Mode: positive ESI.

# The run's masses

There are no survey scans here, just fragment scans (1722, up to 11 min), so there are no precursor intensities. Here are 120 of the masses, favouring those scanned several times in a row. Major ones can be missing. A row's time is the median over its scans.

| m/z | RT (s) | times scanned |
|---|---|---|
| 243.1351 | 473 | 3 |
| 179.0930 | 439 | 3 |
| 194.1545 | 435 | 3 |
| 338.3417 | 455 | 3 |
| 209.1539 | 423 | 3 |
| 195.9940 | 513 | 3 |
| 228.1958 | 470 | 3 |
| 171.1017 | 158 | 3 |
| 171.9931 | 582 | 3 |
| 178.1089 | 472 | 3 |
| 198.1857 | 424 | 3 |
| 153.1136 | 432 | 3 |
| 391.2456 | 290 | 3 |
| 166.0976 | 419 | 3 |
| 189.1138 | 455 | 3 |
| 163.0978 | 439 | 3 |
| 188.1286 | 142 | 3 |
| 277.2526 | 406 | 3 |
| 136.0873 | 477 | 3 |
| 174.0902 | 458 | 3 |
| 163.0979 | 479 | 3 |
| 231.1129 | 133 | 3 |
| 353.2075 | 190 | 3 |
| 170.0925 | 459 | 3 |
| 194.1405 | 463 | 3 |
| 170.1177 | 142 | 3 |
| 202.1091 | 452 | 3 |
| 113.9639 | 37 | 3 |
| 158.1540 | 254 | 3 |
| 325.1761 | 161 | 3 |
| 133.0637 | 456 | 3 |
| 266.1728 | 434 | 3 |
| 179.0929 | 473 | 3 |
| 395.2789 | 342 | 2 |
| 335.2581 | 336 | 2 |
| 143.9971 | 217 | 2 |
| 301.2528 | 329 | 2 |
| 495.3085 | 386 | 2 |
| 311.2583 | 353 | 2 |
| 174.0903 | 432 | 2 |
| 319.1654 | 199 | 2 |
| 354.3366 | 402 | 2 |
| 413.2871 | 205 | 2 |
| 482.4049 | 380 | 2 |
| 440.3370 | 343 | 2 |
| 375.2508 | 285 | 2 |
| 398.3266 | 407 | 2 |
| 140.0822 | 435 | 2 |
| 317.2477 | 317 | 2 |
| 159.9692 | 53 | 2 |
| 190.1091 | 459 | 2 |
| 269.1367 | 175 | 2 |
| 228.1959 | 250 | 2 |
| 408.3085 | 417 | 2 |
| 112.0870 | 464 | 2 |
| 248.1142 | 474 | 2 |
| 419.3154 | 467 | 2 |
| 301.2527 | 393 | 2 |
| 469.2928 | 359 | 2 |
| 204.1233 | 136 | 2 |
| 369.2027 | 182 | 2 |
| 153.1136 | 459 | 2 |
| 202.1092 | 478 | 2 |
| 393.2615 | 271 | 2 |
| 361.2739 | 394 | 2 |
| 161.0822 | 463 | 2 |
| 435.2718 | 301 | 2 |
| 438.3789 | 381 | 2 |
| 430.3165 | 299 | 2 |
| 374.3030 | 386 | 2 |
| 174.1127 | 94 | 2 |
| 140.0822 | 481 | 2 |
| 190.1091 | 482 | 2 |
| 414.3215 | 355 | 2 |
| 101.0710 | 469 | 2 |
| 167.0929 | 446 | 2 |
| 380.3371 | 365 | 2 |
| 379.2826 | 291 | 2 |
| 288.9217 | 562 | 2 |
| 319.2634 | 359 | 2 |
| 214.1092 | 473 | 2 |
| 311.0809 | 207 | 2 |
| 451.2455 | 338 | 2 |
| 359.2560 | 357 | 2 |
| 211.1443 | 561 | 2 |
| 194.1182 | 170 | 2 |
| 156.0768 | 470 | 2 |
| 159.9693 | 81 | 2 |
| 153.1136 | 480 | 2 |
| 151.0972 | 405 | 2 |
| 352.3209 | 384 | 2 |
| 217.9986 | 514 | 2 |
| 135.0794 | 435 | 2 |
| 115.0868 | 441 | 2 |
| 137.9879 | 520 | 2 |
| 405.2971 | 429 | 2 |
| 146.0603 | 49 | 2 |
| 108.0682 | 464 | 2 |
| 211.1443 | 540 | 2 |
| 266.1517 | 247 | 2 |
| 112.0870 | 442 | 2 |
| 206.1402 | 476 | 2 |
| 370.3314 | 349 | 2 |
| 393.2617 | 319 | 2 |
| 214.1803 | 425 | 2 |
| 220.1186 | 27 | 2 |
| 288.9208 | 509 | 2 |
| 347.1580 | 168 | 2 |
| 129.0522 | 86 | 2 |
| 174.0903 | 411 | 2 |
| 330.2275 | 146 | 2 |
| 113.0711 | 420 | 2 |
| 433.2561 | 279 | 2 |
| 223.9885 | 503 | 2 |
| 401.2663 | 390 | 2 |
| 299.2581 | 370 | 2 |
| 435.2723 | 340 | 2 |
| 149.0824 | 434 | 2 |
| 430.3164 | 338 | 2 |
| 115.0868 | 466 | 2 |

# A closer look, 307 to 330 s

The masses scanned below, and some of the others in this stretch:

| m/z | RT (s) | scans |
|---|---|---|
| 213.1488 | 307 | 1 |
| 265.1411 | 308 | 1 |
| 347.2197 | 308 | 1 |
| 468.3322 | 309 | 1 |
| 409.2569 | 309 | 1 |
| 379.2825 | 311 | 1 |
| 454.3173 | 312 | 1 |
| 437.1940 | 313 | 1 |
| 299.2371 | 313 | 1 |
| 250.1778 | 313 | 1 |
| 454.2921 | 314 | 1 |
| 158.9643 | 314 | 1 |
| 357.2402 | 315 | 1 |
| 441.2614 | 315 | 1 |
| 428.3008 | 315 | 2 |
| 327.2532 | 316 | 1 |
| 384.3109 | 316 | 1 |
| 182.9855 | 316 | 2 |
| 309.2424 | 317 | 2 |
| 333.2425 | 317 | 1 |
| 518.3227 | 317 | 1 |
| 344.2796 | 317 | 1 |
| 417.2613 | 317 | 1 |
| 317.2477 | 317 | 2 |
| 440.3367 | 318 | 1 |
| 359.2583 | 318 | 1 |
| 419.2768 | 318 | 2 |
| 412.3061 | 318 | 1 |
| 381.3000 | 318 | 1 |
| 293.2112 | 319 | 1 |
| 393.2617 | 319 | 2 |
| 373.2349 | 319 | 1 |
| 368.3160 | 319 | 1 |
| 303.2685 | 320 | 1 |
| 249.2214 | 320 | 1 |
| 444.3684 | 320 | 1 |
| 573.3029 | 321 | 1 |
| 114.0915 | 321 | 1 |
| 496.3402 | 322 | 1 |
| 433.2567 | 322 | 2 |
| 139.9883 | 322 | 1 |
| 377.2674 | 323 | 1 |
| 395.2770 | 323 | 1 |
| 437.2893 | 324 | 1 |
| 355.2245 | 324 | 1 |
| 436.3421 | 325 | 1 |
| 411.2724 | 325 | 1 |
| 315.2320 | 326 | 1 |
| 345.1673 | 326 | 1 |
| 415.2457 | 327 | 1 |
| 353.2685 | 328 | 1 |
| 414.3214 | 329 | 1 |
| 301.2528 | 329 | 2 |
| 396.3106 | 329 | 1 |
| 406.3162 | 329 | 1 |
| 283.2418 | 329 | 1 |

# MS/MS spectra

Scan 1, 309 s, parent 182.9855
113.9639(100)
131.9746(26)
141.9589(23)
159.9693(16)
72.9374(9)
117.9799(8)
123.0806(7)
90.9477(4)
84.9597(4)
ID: Likely inorganic or metal-containing ion.

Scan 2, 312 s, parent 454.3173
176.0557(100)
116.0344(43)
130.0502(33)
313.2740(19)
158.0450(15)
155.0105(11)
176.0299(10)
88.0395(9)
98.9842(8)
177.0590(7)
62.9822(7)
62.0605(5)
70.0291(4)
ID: Best ion formula, uncertain: C25H44NO6+. This scan alone may not settle the call.
Fragment ions: 158.0450: C6H8NO4+ | 176.0557: C6H10NO5+ | 313.2740: C19H37O3+

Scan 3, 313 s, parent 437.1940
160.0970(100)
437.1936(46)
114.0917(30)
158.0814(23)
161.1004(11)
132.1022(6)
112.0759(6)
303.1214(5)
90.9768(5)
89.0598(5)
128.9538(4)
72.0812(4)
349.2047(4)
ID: Best ion formula, uncertain: C24H30NaO6+. This scan alone may not settle the call. Much of the strong signal is not assigned to this ion.

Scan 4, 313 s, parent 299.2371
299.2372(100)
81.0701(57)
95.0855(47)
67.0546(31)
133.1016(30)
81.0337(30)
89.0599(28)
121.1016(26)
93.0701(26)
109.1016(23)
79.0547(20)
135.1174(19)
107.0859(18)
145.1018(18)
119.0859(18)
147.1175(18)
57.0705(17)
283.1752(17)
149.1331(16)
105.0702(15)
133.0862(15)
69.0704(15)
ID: The ion is C21H31O+.
Fragment ions: 57.0705: C4H9+ | 67.0546: C5H7+ | 69.0704: C5H9+ | 79.0547: C6H7+ | 81.0337: C5H5O+ | 81.0701: C6H9+ | 93.0701: C7H9+ | 95.0855: C7H11+ | 105.0702: C8H9+ | 107.0859: C8H11+ | 109.1016: C8H13+ | 119.0859: C9H11+ | 121.1016: C9H13+ | 133.1016: C10H13+ | 135.1174: C10H15+ | 145.1018: C11H13+ | 147.1175: C11H15+ | 149.1331: C11H17+ | 299.2372: precursor

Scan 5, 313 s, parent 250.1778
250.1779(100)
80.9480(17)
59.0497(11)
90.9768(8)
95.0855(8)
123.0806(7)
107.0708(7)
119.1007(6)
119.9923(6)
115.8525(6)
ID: The ion is C13H25NNaO2+. Another ion of the same compound would help confirm this.

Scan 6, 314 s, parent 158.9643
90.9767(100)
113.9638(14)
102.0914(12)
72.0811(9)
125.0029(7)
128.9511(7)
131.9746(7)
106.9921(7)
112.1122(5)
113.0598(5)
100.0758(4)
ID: Likely salt cluster ion. This scan alone may not settle the call.

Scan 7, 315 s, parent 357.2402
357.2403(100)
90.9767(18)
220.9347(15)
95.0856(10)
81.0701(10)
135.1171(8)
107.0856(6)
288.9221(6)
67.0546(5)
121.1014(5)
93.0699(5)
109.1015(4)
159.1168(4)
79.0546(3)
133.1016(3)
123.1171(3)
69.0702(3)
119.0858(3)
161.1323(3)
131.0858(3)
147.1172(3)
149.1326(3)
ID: The ion is C21H34NaO3+. Another ion of the same compound would help confirm this.
Fragment ions: 67.0546: C5H7+ | 69.0702: C5H9+ | 79.0546: C6H7+ | 81.0701: C6H9+ | 93.0699: C7H9+ | 95.0856: C7H11+ | 107.0856: C8H11+ | 109.1015: C8H13+ | 119.0858: C9H11+ | 121.1014: C9H13+ | 123.1171: C9H15+ | 131.0858: C10H11+ | 133.1016: C10H13+ | 135.1171: C10H15+ | 147.1172: C11H15+ | 149.1326: C11H17+ | 159.1168: C12H15+ | 161.1323: C12H17+ | 357.2403: precursor

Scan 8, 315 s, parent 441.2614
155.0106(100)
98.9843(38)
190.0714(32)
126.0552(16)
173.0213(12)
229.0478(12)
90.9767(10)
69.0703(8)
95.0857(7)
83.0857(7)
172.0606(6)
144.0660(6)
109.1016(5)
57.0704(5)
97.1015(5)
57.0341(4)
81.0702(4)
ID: A weak lead: LPG O-14:1, C20H41O8P, [M+H]+.
Fragment ions: 57.0341: C3H5O+ | 57.0704: C4H9+ | 69.0703: C5H9+ | 81.0702: C6H9+ | 83.0857: C6H11+ | 95.0857: C7H11+ | 97.1015: C7H13+ | 98.9843: H4O4P+ | 109.1016: C8H13+ | 155.0106: C3H8O5P+ | 173.0213: C3H10O6P+ | 229.0478: C6H14O7P+

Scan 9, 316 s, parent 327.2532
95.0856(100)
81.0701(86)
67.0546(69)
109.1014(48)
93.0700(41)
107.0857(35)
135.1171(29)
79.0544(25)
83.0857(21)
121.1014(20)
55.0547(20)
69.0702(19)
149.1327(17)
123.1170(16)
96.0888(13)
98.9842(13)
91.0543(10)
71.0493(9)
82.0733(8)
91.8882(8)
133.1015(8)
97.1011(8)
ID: C19H35O4+; most likely C19H34O4 as [M+H]+. No structure assigned.
Fragment ions: 55.0547: C4H7+ | 67.0546: C5H7+ | 69.0702: C5H9+ | 71.0493: C4H7O+ | 79.0544: C6H7+ | 81.0701: C6H9+ | 83.0857: C6H11+ | 91.0543: C7H7+ | 93.0700: C7H9+ | 95.0856: C7H11+ | 97.1011: C7H13+ | 107.0857: C8H11+ | 109.1014: C8H13+ | 121.1014: C9H13+ | 123.1170: C9H15+ | 133.1015: C10H13+ | 135.1171: C10H15+ | 149.1327: C11H17+

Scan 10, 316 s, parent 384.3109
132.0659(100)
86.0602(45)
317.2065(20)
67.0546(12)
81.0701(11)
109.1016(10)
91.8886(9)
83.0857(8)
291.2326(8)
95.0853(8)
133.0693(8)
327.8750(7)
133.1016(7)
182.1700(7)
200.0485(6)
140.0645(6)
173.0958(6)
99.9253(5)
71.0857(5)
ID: The ion is C22H42NO4+.
Fragment ions: 67.0546: C5H7+ | 71.0857: C5H11+ | 81.0701: C6H9+ | 83.0857: C6H11+ | 86.0602: C4H8NO+ | 95.0853: C7H11+ | 109.1016: C8H13+ | 132.0659: C5H10NO3+ | 133.1016: C10H13+ | 173.0958: C12H13O+ | 291.2326: C19H31O2+

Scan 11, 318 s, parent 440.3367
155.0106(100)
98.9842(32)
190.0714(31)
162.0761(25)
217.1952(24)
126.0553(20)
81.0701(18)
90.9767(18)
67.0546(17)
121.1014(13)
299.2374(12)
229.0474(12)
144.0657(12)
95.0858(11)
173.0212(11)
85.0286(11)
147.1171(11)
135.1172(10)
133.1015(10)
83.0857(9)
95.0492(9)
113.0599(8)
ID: Best ion formula, uncertain: C25H46NO5+. This scan alone may not settle the call.
Fragment ions: 67.0546: C5H7+ | 81.0701: C6H9+ | 83.0857: C6H11+ | 85.0286: C4H5O2+ | 95.0492: C6H7O+ | 95.0858: C7H11+ | 113.0599: C6H9O2+ | 121.1014: C9H13+ | 126.0553: C6H8NO2+ | 133.1015: C10H13+ | 135.1172: C10H15+ | 144.0657: C6H10NO3+ | 147.1171: C11H15+ | 162.0761: C6H12NO4+ | 190.0714: C7H12NO5+ | 217.1952: C16H25+

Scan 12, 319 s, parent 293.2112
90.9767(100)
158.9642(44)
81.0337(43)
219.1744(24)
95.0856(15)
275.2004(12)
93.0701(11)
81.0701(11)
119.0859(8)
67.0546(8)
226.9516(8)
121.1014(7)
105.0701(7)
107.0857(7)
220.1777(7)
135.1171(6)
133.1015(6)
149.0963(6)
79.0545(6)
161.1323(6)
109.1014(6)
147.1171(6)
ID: The ion is C18H29O3+. Much of the strong signal is not assigned to this ion.

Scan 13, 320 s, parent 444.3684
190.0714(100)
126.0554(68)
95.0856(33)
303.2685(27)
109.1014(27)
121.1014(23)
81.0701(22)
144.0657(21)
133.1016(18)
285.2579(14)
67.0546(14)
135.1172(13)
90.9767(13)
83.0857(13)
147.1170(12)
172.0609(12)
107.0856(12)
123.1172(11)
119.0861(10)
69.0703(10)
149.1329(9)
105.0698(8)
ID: A weak lead: CAR 18:0;O, C25H49NO5, [M+H]+. This scan alone may not settle the call.
Fragment ions: 67.0546: C5H7+ | 69.0703: C5H9+ | 81.0701: C6H9+ | 83.0857: C6H11+ | 95.0856: C7H11+ | 105.0698: C8H9+ | 107.0856: C8H11+ | 109.1014: C8H13+ | 119.0861: C9H11+ | 121.1014: C9H13+ | 123.1172: C9H15+ | 126.0554: C6H8NO2+ | 133.1016: C10H13+ | 135.1172: C10H15+ | 144.0657: C6H10NO3+ | 147.1170: C11H15+ | 149.1329: C11H17+ | 172.0609: C7H10NO4+ | 190.0714: C7H12NO5+

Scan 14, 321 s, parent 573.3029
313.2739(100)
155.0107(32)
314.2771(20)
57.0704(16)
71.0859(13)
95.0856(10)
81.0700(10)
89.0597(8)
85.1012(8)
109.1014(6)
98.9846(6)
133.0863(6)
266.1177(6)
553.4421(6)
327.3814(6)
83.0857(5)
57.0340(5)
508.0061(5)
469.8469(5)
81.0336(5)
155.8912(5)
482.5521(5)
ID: Likely the lipid LPI 16:0 (C25H49O12P, [M+H]+).
Fragment ions: 57.0340: C3H5O+ | 57.0704: C4H9+ | 71.0859: C5H11+ | 81.0336: C5H5O+ | 81.0700: C6H9+ | 83.0857: C6H11+ | 85.1012: C6H13+ | 89.0597: C4H9O2+ | 95.0856: C7H11+ | 98.9846: H4O4P+ | 109.1014: C8H13+ | 133.0863: C6H13O3+ | 155.0107: C3H8O5P+ | 313.2739: C19H37O3+

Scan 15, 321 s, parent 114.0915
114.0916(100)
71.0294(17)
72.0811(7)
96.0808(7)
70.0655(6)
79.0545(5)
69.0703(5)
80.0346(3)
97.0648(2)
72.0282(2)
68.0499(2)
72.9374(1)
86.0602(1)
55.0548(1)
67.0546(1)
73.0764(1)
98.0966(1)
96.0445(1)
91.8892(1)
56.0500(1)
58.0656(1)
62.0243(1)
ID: C6H12NO+; most likely C6H11NO as [M+H]+. No structure assigned.
Fragment ions: 55.0548: C4H7+ (C2H5NO lost) | 56.0500: C3H6N+ (C3H6O lost) | 58.0656: C3H8N+ (C3H4O lost) | 67.0546: C5H7+ (CH5NO lost) | 68.0499: C4H6N+ (C2H6O lost) | 69.0703: C5H9+ (CH3NO lost) | 70.0655: C4H8N+ (C2H4O lost) | 72.0811: C4H10N+ (C2H2O lost) | 79.0545: C6H7+ (H2O + NH3 lost) | 86.0602: C4H8NO+ (C2H4 lost) | 96.0808: C6H10N+ (H2O lost) | 97.0648: C6H9O+ (NH3 lost) | 114.0916: precursor

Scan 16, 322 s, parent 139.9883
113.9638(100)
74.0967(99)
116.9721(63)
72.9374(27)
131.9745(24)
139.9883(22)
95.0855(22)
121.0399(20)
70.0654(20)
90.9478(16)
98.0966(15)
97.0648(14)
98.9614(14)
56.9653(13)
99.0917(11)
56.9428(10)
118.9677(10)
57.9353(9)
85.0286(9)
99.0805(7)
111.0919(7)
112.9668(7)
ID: Likely inorganic or metal-containing ion. This scan alone may not settle the call.

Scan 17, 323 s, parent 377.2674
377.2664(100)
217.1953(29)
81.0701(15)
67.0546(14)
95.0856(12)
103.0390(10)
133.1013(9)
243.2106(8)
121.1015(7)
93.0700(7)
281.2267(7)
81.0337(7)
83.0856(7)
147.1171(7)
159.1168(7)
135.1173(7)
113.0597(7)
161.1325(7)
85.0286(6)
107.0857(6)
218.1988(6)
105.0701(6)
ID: Best ion formula, uncertain: C21H38NaO4+.
Fragment ions: 67.0546: C5H7+ | 81.0337: C5H5O+ | 81.0701: C6H9+ | 83.0856: C6H11+ | 85.0286: C4H5O2+ | 93.0700: C7H9+ | 95.0856: C7H11+ | 103.0390: C4H7O3+ | 105.0701: C8H9+ | 107.0857: C8H11+ | 113.0597: C6H9O2+ | 121.1015: C9H13+ | 133.1013: C10H13+ | 135.1173: C10H15+ | 147.1171: C11H15+ | 159.1168: C12H15+ | 161.1325: C12H17+ | 217.1953: C16H25+ | 243.2106: C18H27+ | 281.2267: C21H29+ | 377.2664: precursor

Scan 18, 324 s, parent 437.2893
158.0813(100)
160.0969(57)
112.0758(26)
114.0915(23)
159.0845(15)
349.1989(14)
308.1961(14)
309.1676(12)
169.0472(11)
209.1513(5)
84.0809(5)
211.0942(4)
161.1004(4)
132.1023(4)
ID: By mass alone: 160.0969 C7H14NO3+, 158.0813 C7H12NO3+, 114.0915 C6H12NO+, 112.0758 C6H10NO+.

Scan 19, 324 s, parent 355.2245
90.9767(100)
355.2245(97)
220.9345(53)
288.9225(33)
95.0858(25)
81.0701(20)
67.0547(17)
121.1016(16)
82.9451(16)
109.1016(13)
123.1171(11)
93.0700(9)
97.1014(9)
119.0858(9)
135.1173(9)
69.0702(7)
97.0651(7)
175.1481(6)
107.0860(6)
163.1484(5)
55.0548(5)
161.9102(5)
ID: The ion is C21H32NaO3+. Another ion of the same compound would help confirm this. Much of the strong signal is not assigned to this ion.

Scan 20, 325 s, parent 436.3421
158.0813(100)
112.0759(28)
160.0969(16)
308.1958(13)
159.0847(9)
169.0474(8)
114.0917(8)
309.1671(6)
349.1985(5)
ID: Best ion formula, uncertain: C26H46NO4+.
Fragment ions: 112.0759: C6H10NO+ | 114.0917: C6H12NO+ | 158.0813: C7H12NO3+ | 160.0969: C7H14NO3+

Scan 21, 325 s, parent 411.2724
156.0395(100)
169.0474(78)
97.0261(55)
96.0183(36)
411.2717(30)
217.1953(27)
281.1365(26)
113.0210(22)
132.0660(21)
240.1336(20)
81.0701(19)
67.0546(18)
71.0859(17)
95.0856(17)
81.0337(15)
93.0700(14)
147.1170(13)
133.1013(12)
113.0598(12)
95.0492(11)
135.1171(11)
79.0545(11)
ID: C21H40NaO6+; most likely C21H40O6 as [M+Na]+. No structure assigned. Another ion of the same compound would help confirm this.
Fragment ions: 67.0546: C5H7+ | 71.0859: C5H11+ | 79.0545: C6H7+ | 81.0337: C5H5O+ | 81.0701: C6H9+ | 93.0700: C7H9+ | 95.0492: C6H7O+ | 95.0856: C7H11+ | 97.0261: C3H6NaO2+ | 113.0210: C3H6NaO3+ | 113.0598: C6H9O2+ | 133.1013: C10H13+ | 135.1171: C10H15+ | 147.1170: C11H15+ | 169.0474: C6H10NaO4+ | 217.1953: C16H25+ | 281.1365: C13H22NaO5+ | 411.2717: precursor

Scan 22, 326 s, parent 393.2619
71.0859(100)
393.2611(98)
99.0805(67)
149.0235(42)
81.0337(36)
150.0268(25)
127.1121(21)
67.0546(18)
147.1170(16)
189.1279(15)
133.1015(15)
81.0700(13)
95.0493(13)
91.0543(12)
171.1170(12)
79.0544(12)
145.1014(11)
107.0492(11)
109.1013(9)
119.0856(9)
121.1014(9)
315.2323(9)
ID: By mass alone: 171.1170 C13H15+, 147.1170 C11H15+, 145.1014 C11H13+, 133.1015 C10H13+, 127.1121 C8H15O+, 121.1014 C9H13+, 119.0856 C9H11+, 109.1013 C8H13+, 107.0492 C7H7O+, 99.0805 C6H11O+, 95.0493 C6H7O+, 91.0543 C7H7+, 81.0700 C6H9+, 81.0337 C5H5O+, 79.0544 C6H7+, 71.0859 C5H11+, 67.0546 C5H7+.

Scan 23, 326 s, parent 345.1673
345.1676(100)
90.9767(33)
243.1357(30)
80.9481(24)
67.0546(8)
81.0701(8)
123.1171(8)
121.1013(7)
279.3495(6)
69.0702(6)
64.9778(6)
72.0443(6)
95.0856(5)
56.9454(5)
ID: Best ion formula, uncertain: C18H26NaO5+.

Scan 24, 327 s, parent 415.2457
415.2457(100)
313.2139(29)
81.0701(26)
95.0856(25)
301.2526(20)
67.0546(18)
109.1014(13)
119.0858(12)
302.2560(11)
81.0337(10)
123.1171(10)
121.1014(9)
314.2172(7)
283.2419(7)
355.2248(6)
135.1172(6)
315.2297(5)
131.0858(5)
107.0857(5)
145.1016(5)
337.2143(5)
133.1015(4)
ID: C23H36NaO5+; most likely C23H36O5 as [M+Na]+. No structure assigned.
Fragment ions: 67.0546: C5H7+ | 81.0337: C5H5O+ | 81.0701: C6H9+ | 95.0856: C7H11+ | 107.0857: C8H11+ | 109.1014: C8H13+ | 119.0858: C9H11+ | 121.1014: C9H13+ | 123.1171: C9H15+ | 131.0858: C10H11+ | 133.1015: C10H13+ | 135.1172: C10H15+ | 145.1016: C11H13+ | 283.2419: C21H31+ | 301.2526: C21H33O+ | 313.2139: C19H30NaO2+ | 315.2297: C19H32NaO2+ | 337.2143: C21H30NaO2+ (C2H6O3 lost) | 355.2248: C21H32NaO3+ (C2H4O2 lost) | 415.2457: precursor

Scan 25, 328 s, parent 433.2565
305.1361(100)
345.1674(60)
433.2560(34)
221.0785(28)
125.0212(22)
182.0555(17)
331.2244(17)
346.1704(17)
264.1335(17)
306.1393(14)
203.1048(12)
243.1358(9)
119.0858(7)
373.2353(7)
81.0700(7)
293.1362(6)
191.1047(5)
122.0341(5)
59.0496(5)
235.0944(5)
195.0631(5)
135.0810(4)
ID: Best ion formula, uncertain: C23H38NaO6+.
Fragment ions: 59.0496: C3H7O+ | 81.0700: C6H9+ | 119.0858: C9H11+ | 125.0212: C4H6NaO3+ | 135.0810: C9H11O+ | 191.1047: C10H16NaO2+ | 195.0631: C8H12NaO4+ | 203.1048: C11H16NaO2+ | 221.0785: C10H14NaO4+ | 235.0944: C11H16NaO4+ | 243.1358: C14H20NaO2+ | 293.1362: C14H22NaO5+ | 305.1361: C15H22NaO5+ | 331.2244: C19H32NaO3+ | 345.1674: C18H26NaO5+ (C5H12O lost) | 373.2353: C21H34NaO4+ (C2H4O2 lost) | 433.2560: precursor
Possible structures for C23H38O6 [M+Na]+ (probability): ornoprostil, CCCCC(C)CC(O)C=CC1C(O)CC(=O)C1CC(=O)CCCCC(=O)OC 0.33 | other 0.67

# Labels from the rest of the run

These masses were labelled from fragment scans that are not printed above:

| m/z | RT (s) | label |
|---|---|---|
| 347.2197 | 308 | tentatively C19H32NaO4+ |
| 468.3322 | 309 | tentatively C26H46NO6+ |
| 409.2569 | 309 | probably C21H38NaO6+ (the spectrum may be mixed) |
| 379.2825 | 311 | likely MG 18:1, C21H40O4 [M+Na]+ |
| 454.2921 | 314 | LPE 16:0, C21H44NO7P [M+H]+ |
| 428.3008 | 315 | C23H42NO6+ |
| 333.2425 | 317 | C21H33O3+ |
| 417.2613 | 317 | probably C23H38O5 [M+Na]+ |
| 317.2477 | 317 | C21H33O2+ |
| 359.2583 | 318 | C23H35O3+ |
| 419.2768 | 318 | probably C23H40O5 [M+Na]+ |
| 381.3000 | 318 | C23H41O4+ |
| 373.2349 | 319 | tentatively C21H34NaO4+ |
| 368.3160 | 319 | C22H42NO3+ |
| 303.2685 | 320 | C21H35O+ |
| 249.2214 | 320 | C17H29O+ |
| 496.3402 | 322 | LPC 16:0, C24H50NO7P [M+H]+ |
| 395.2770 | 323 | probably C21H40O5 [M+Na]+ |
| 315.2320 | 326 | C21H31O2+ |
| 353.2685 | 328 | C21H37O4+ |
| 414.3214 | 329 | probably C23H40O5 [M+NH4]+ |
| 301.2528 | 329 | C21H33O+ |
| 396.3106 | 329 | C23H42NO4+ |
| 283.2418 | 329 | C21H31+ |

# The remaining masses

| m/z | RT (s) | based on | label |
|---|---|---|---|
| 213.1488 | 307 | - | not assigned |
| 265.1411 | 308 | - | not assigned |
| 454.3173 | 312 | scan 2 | tentatively C25H44NO6+ |
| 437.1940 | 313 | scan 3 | tentatively C24H30NaO6+ (the spectrum may be mixed) |
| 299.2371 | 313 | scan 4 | C21H31O+ |
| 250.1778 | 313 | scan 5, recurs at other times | probably C13H25NNaO2+ (perhaps background, or a peak's tail) |
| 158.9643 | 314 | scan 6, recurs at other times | probably a salt cluster ion (perhaps background, or a peak's tail) |
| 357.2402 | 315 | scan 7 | probably C21H34NaO3+ |
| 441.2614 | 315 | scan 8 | tentatively LPG O-14:1, C20H41O8P [M+H]+ |
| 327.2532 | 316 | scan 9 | probably C19H34O4 [M+H]+ |
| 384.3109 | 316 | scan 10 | C22H42NO4+ |
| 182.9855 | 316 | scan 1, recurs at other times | probably an inorganic or metal-containing ion (perhaps background, or a peak's tail) |
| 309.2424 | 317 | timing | probably [M+H-H2O]+ of the molecule that gives 327.2532 (C19H34O4) |
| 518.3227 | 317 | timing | probably [M+Na]+ of the molecule that gives 496.3402 (LPC 16:0) |
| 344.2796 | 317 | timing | probably [M+NH4]+ of the molecule that gives 327.2532 (C19H34O4) |
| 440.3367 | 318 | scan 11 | tentatively C25H46NO5+ |
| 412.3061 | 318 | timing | probably [M+NH4]+ of the molecule that gives 417.2613 (C23H38O5) |
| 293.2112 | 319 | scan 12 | probably C18H29O3+ (the spectrum may be mixed) |
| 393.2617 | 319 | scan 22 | not assigned |
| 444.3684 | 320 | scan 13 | tentatively CAR 18:0;O, C25H49NO5 [M+H]+ |
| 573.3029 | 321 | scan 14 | likely LPI 16:0, C25H49O12P [M+H]+ |
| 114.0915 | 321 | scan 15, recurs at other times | probably C6H11NO [M+H]+ (perhaps background, or a peak's tail) |
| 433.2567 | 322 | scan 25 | tentatively C23H38NaO6+ |
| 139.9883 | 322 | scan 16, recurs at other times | probably an inorganic or metal-containing ion (perhaps background, or a peak's tail) |
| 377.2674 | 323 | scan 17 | tentatively C21H38NaO4+ |
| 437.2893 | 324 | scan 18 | not assigned |
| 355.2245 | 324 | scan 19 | probably C21H32NaO3+ (the spectrum may be mixed) |
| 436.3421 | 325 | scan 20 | tentatively C26H46NO4+ |
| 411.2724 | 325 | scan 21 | probably C21H40O6 [M+Na]+ |
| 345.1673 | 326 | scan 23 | tentatively C18H26NaO5+ |
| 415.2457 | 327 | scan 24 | probably C23H36O5 [M+Na]+ |
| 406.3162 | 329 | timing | probably [M+NH4]+ of the molecule that gives 411.2724 (C21H40O6) |

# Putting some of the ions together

- At 316 s, 3 masses probably come from one molecule, C19H34O4: 327.2532 [M+H]+, 344.2796 [M+NH4]+ and 309.2424 [M+H-H2O]+.
- At 317 s, 2 masses probably come from one molecule, C23H38O5: 417.2613 [M+Na]+ and 412.3061 [M+NH4]+.
- At 322 s, 2 masses probably come from one molecule, LPC 16:0 (C24H50NO7P): 496.3402 [M+H]+ and 518.3227 [M+Na]+.
- At 325 s, 2 masses probably come from one molecule, C21H40O6: 411.2724 [M+Na]+ and 406.3162 [M+NH4]+.